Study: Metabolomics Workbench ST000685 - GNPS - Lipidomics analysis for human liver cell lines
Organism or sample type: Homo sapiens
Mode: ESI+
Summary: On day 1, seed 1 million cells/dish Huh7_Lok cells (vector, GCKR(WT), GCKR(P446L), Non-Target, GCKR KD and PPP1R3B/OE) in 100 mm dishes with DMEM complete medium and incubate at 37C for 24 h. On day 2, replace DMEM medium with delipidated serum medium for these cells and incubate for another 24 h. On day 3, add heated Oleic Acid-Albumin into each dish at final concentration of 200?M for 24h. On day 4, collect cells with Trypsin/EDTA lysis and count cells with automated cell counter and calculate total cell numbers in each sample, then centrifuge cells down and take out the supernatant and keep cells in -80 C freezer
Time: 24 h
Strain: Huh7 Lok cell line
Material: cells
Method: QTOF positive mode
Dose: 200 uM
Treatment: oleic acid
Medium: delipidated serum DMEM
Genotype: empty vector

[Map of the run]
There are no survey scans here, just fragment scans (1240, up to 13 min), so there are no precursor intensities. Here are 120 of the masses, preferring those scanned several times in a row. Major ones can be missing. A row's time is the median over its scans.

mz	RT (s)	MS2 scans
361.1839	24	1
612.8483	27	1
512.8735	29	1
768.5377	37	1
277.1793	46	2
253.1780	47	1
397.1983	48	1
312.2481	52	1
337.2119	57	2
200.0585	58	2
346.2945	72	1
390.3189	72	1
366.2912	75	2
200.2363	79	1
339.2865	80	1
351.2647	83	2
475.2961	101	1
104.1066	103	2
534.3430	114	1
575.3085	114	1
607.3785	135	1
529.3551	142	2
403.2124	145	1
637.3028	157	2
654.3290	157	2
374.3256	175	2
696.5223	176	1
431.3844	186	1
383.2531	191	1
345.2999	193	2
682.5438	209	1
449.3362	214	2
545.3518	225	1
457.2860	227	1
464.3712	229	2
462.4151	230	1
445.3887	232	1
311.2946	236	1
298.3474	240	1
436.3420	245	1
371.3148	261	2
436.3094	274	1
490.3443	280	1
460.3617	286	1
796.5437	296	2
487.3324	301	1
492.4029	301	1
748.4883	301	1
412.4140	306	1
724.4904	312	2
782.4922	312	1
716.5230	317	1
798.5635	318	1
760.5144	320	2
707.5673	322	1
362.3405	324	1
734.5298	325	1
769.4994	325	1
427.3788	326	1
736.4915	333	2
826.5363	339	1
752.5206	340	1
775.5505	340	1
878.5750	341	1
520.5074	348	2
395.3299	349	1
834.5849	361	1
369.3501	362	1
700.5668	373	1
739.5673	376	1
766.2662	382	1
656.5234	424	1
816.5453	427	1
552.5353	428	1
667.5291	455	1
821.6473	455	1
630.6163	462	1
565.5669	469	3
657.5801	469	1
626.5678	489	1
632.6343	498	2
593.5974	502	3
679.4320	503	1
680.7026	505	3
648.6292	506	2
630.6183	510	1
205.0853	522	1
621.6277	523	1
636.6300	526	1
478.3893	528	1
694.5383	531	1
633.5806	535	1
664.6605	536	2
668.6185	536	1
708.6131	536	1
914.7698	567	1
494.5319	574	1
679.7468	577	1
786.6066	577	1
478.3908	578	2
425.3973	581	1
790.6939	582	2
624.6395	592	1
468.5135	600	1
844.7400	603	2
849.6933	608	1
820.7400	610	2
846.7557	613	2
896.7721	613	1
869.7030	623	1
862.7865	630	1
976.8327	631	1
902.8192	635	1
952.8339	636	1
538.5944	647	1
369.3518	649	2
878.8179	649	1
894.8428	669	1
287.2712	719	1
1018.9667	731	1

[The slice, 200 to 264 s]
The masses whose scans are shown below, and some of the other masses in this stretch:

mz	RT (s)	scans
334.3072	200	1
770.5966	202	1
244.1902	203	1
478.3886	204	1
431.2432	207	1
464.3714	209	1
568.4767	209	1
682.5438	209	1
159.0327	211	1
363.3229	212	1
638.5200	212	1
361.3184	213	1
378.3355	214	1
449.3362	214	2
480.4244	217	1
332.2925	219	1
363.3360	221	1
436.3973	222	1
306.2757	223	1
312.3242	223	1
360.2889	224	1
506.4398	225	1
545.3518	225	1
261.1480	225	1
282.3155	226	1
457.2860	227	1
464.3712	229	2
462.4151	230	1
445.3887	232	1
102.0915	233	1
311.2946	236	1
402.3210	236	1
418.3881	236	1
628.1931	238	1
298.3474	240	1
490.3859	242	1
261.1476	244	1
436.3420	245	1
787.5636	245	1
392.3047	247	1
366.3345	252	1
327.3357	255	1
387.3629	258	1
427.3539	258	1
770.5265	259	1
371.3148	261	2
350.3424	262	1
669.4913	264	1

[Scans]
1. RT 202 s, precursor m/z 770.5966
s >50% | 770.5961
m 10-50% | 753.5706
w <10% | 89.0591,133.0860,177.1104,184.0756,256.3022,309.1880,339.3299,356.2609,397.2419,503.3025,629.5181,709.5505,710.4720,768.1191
Neutral losses: NH3 to 753.5706. By mass alone: 89.0591 C4H9O2+.

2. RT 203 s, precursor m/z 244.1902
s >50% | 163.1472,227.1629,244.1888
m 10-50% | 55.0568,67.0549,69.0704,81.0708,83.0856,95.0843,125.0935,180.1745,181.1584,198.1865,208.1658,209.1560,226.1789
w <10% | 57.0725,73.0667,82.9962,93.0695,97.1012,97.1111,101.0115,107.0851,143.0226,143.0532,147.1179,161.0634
Ion formula C13H26NO3+; adduct and structure open. Class: Fatty Acyls.
Ranked candidates for C13H25NO3 [M+H]+:
- 13-amino-13-oxotridecanoic acid, NC(=O)CCCCCCCCCCCC(=O)O (in silico), p=0.11
- none of these, p=0.89
Peak formulas, by exact mass:
- m/z 67.0549 C5H7+ loss of C8H19NO3
- m/z 69.0704 C5H9+ loss of C8H17NO3
- m/z 81.0708 C6H9+ loss of C7H17NO3
- m/z 83.0856 C6H11+ loss of C7H15NO3
- m/z 93.0695 C7H9+
- m/z 95.0843 C7H11+ loss of C6H15NO3
- m/z 97.1012 C7H13+ loss of C6H13NO3
- m/z 107.0851 C8H11+
- m/z 147.1179 C11H15+
- m/z 163.1472 C12H19+
- m/z 180.1745 C12H22N+ loss of CH2O2 + H2O
- m/z 181.1584 C12H21O+ loss of CH5NO2
- m/z 198.1865 C12H24NO+ loss of CH2O2
- m/z 226.1789 C13H24NO2+ loss of H2O
- m/z 227.1629 C13H23O3+ loss of NH3
- m/z 244.1888 C13H26NO3+ (precursor)

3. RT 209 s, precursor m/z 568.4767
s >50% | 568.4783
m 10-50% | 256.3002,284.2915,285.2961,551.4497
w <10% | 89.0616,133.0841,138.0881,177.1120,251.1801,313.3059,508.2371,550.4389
Tentative composition C30H66NO8+. The call may need more than this one scan.

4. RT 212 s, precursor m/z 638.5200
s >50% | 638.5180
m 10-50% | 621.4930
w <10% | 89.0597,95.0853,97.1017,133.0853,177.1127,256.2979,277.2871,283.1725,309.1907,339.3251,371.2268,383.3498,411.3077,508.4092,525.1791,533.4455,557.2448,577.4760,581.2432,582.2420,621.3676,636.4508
Ranked ion formulas (unconfirmed): C34H72NO9+, score 0.72. If right, neutral C34H68O9, [M+NH4]+. If C34H72NO9+: assigned ions: 621.4930 C34H69O9+, 371.2268 C16H35O9+, 339.3251 C22H43O2+. Neutral losses: NH3 to 621.4930.

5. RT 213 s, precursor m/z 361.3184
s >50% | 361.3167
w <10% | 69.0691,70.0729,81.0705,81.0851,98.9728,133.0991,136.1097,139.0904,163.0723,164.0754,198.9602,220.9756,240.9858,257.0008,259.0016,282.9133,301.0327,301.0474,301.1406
By mass alone: 81.0705 C6H9+, 69.0691 C5H9+.

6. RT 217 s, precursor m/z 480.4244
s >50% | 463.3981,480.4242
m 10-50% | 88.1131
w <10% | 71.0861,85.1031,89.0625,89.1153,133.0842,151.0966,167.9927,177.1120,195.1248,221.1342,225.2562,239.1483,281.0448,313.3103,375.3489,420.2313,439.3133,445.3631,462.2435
[M+NH4]+ of C26H54O6; a weak lead is 2-[2-[2-[2-(2-hexadecoxyethoxy)ethoxy]ethoxy]ethoxy]ethanol, CCCCCCCCCCCCCCCCOCCOCCOCCOCCOCCO or something close to it.
Peak formulas, by exact mass:
- m/z 239.1483 C10H23O6+
- m/z 463.3981 C26H55O6+ loss of NH3
- m/z 480.4242 C26H58NO6+ (precursor)

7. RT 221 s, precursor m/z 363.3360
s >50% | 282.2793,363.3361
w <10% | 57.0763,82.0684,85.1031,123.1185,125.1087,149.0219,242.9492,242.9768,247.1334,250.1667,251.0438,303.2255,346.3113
Ranked ion formulas (unconfirmed): C23H43N2O+, score 0.95. If right, neutral C23H42N2O, [M+H]+. If C23H43N2O+: peaks explained: 346.3113 C23H40NO+, 282.2793 C18H36NO+. Neutral losses: NH3 to 346.3113.

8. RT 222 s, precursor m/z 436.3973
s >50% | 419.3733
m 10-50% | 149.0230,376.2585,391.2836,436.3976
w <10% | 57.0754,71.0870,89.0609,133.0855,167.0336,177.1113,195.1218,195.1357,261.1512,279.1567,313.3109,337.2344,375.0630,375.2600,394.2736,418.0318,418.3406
Likely formula C24H50O5 ([M+NH4]+, ion C24H54NO5+).
Ranked candidates for C24H50O5 [M+NH4]+:
- 2-[2-[2-(2-hexadecoxyethoxy)ethoxy]ethoxy]ethanol, CCCCCCCCCCCCCCCCOCCOCCOCCOCCO, p=0.38
- none of these, p=0.62
Peak formulas, by exact mass:
- m/z 195.1218 C8H19O5+
- m/z 419.3733 C24H51O5+ loss of NH3
- m/z 436.3976 C24H54NO5+ (precursor)

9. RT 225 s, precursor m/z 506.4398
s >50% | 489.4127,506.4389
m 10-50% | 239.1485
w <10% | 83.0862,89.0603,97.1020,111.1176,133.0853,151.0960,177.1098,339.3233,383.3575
Likely formula C28H56O6 ([M+NH4]+, ion C28H60NO6+). Class: Organooxygen compounds.
Ranked candidates for C28H56O6 [M+NH4]+:
- CCCCCCCCC=CCCCCCCCCOCCOCCOCCOCCOCCO, p=0.51
- CCCCCCCCCCCCCCCCC1COCCOCCOCCOCCOCCO1 (in silico), p=0.03
- none of these, p=0.46
Peak formulas, by exact mass:
- m/z 239.1485 C10H23O6+
- m/z 489.4127 C28H57O6+ loss of NH3
- m/z 506.4389 C28H60NO6+ (precursor)

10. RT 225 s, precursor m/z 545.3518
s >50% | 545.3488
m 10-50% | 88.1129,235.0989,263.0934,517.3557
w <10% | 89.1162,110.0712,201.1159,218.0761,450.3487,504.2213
Neutral losses: CO to 517.3557. By mass alone: 88.1129 C5H14N+.

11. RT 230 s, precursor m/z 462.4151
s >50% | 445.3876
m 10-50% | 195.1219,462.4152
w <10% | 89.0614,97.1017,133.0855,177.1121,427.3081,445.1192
[M+NH4]+ of C26H52O5; a weak lead is 2-[2-[2-(2-octadec-9-enoxyethoxy)ethoxy]ethoxy]ethanol, CCCCCCCCC=CCCCCCCCCOCCOCCOCCOCCO or something close to it. Class: Organooxygen compounds.
Peak formulas, by exact mass:
- m/z 195.1219 C8H19O5+
- m/z 445.3876 C26H53O5+ loss of NH3
- m/z 462.4152 C26H56NO5+ (precursor)

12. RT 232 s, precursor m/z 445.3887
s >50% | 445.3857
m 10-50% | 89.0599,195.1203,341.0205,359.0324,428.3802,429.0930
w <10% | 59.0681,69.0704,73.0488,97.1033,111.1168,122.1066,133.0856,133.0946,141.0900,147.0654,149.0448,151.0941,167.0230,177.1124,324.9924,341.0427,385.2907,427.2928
Appears at about the same time as scan 11, and the two masses fit one molecule, C26H52O5, as [M+NH4]+ there and [M+H]+ here. That would make the ion C26H53O5+.

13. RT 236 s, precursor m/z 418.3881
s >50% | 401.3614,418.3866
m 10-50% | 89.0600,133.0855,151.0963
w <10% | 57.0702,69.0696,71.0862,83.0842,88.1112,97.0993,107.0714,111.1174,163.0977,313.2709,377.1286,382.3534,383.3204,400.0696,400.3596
[M+NH4]+ of C24H48O4; a weak lead is 2-[2-[2-[(Z)-octadec-9-enoxy]ethoxy]ethoxy]ethanol, CCCCCCCCC=CCCCCCCCCOCCOCCOCCO or something close to it. Class: Organooxygen compounds.
Peak formulas, by exact mass:
- m/z 151.0963 C6H15O4+
- m/z 401.3614 C24H49O4+ loss of NH3
- m/z 418.3866 C24H52NO4+ (precursor)

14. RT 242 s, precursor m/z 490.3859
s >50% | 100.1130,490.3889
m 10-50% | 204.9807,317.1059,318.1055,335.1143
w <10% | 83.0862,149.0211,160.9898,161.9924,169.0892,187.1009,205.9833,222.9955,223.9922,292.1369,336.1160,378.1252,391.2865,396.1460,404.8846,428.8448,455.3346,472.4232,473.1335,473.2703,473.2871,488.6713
By mass alone: 100.1130 C6H14N+, 83.0862 C6H11+.

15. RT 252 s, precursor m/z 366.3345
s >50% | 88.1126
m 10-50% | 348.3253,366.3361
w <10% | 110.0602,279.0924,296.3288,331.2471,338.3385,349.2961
Ion formula C23H44NO2+; adduct and structure open.
Ranked candidates for C23H43NO2 [M+H]+:
- N-pentyl-11-[(2S,3R)-3-pentyloxiran-2-yl]undec-9-enamide, CCCCCNC(=O)CCCCCCCC=CCC1OC1CCCCC, p=0.25
- none of these, p=0.75
Peak formulas, by exact mass:
- m/z 88.1126 C5H14N+
- m/z 110.0602 C6H8NO+
- m/z 348.3253 C23H42NO+ loss of H2O
- m/z 366.3361 C23H44NO2+ (precursor)

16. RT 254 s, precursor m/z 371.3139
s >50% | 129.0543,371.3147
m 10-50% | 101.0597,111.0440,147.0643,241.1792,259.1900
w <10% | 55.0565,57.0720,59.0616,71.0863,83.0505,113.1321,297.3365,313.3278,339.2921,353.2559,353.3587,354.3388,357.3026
Likely formula C22H42O4 ([M+H]+, ion C22H43O4+). Class: Fatty Acyls.
Peak formulas, by exact mass:
- m/z 71.0863 C5H11+
- m/z 101.0597 C5H9O2+
- m/z 111.0440 C6H7O2+
- m/z 129.0543 C6H9O3+
- m/z 147.0643 C6H11O4+
- m/z 241.1792 C14H25O3+ loss of C8H18O
- m/z 259.1900 C14H27O4+ loss of C8H16
- m/z 371.3147 C22H43O4+ (precursor)

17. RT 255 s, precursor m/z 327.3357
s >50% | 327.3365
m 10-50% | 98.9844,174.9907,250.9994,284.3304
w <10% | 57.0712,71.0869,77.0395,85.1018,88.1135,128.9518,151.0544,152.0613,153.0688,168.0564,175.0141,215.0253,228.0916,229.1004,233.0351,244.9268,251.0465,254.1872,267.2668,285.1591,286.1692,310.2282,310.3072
Neutral losses: NH3 to 310.3072, HNCO to 284.3304. By mass alone: 77.0395 C6H5+, 57.0712 C4H9+.

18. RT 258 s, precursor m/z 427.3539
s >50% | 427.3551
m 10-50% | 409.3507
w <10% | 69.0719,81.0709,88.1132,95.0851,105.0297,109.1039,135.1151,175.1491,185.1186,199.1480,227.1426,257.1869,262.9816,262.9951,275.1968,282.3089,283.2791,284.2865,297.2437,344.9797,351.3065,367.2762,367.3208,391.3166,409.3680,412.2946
Ion formula C29H47O2+; adduct and structure open. A better scan would help confirm this.

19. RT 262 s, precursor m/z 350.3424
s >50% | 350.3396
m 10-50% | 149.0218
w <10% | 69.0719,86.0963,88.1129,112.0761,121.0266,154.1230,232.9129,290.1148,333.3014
By mass alone: 88.1129 C5H14N+, 86.0963 C5H12N+.

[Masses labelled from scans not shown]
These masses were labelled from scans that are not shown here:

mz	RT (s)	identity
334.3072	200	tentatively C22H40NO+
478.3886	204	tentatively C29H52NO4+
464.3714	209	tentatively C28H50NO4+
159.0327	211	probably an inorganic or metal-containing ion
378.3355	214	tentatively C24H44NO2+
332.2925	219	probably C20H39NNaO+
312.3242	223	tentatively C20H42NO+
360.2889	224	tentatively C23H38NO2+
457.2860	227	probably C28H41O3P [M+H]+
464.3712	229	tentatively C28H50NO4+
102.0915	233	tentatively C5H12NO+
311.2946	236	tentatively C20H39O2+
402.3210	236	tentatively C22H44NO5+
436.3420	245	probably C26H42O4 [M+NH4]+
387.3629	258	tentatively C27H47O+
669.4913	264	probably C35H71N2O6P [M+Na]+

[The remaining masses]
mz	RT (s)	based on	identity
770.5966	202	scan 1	unknown
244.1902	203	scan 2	C13H26NO3+
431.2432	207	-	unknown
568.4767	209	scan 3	tentatively C30H66NO8+
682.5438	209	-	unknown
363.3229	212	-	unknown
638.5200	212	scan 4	unknown
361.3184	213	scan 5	unknown
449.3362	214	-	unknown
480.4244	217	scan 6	tentatively 2-[2-[2-[2-(2-hexadecoxyethoxy)ethoxy]ethoxy]ethoxy]ethanol or an isomer, C26H54O6 [M+NH4]+, usually a lab contaminant
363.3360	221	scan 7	unknown
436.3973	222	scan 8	probably C24H50O5 [M+NH4]+
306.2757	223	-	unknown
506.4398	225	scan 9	probably C28H56O6 [M+NH4]+
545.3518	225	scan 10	unknown
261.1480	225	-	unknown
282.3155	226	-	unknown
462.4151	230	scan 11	tentatively 2-[2-[2-(2-octadec-9-enoxyethoxy)ethoxy]ethoxy]ethanol or an isomer, C26H52O5 [M+NH4]+, usually a lab contaminant
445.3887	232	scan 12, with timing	probably [M+H]+ of the molecule that gives 462.4151 (C26H52O5), usually a lab contaminant
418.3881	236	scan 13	tentatively 2-[2-[2-[(Z)-octadec-9-enoxy]ethoxy]ethoxy]ethanol or an isomer, C24H48O4 [M+NH4]+, usually a lab contaminant
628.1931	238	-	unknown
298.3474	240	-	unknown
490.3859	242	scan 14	unknown
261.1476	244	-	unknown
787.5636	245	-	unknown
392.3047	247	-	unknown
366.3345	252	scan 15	C23H44NO2+
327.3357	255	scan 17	unknown
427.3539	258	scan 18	probably C29H47O2+
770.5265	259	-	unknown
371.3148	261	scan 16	probably C22H42O4 [M+H]+
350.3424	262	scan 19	unknown

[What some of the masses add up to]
- At 230 s, 2 masses probably come from one molecule, tentatively 2-[2-[2-(2-octadec-9-enoxyethoxy)ethoxy]ethoxy]ethanol or an isomer (C26H52O5), usually a lab contaminant: 462.4151 [M+NH4]+ and 445.3887 [M+H]+.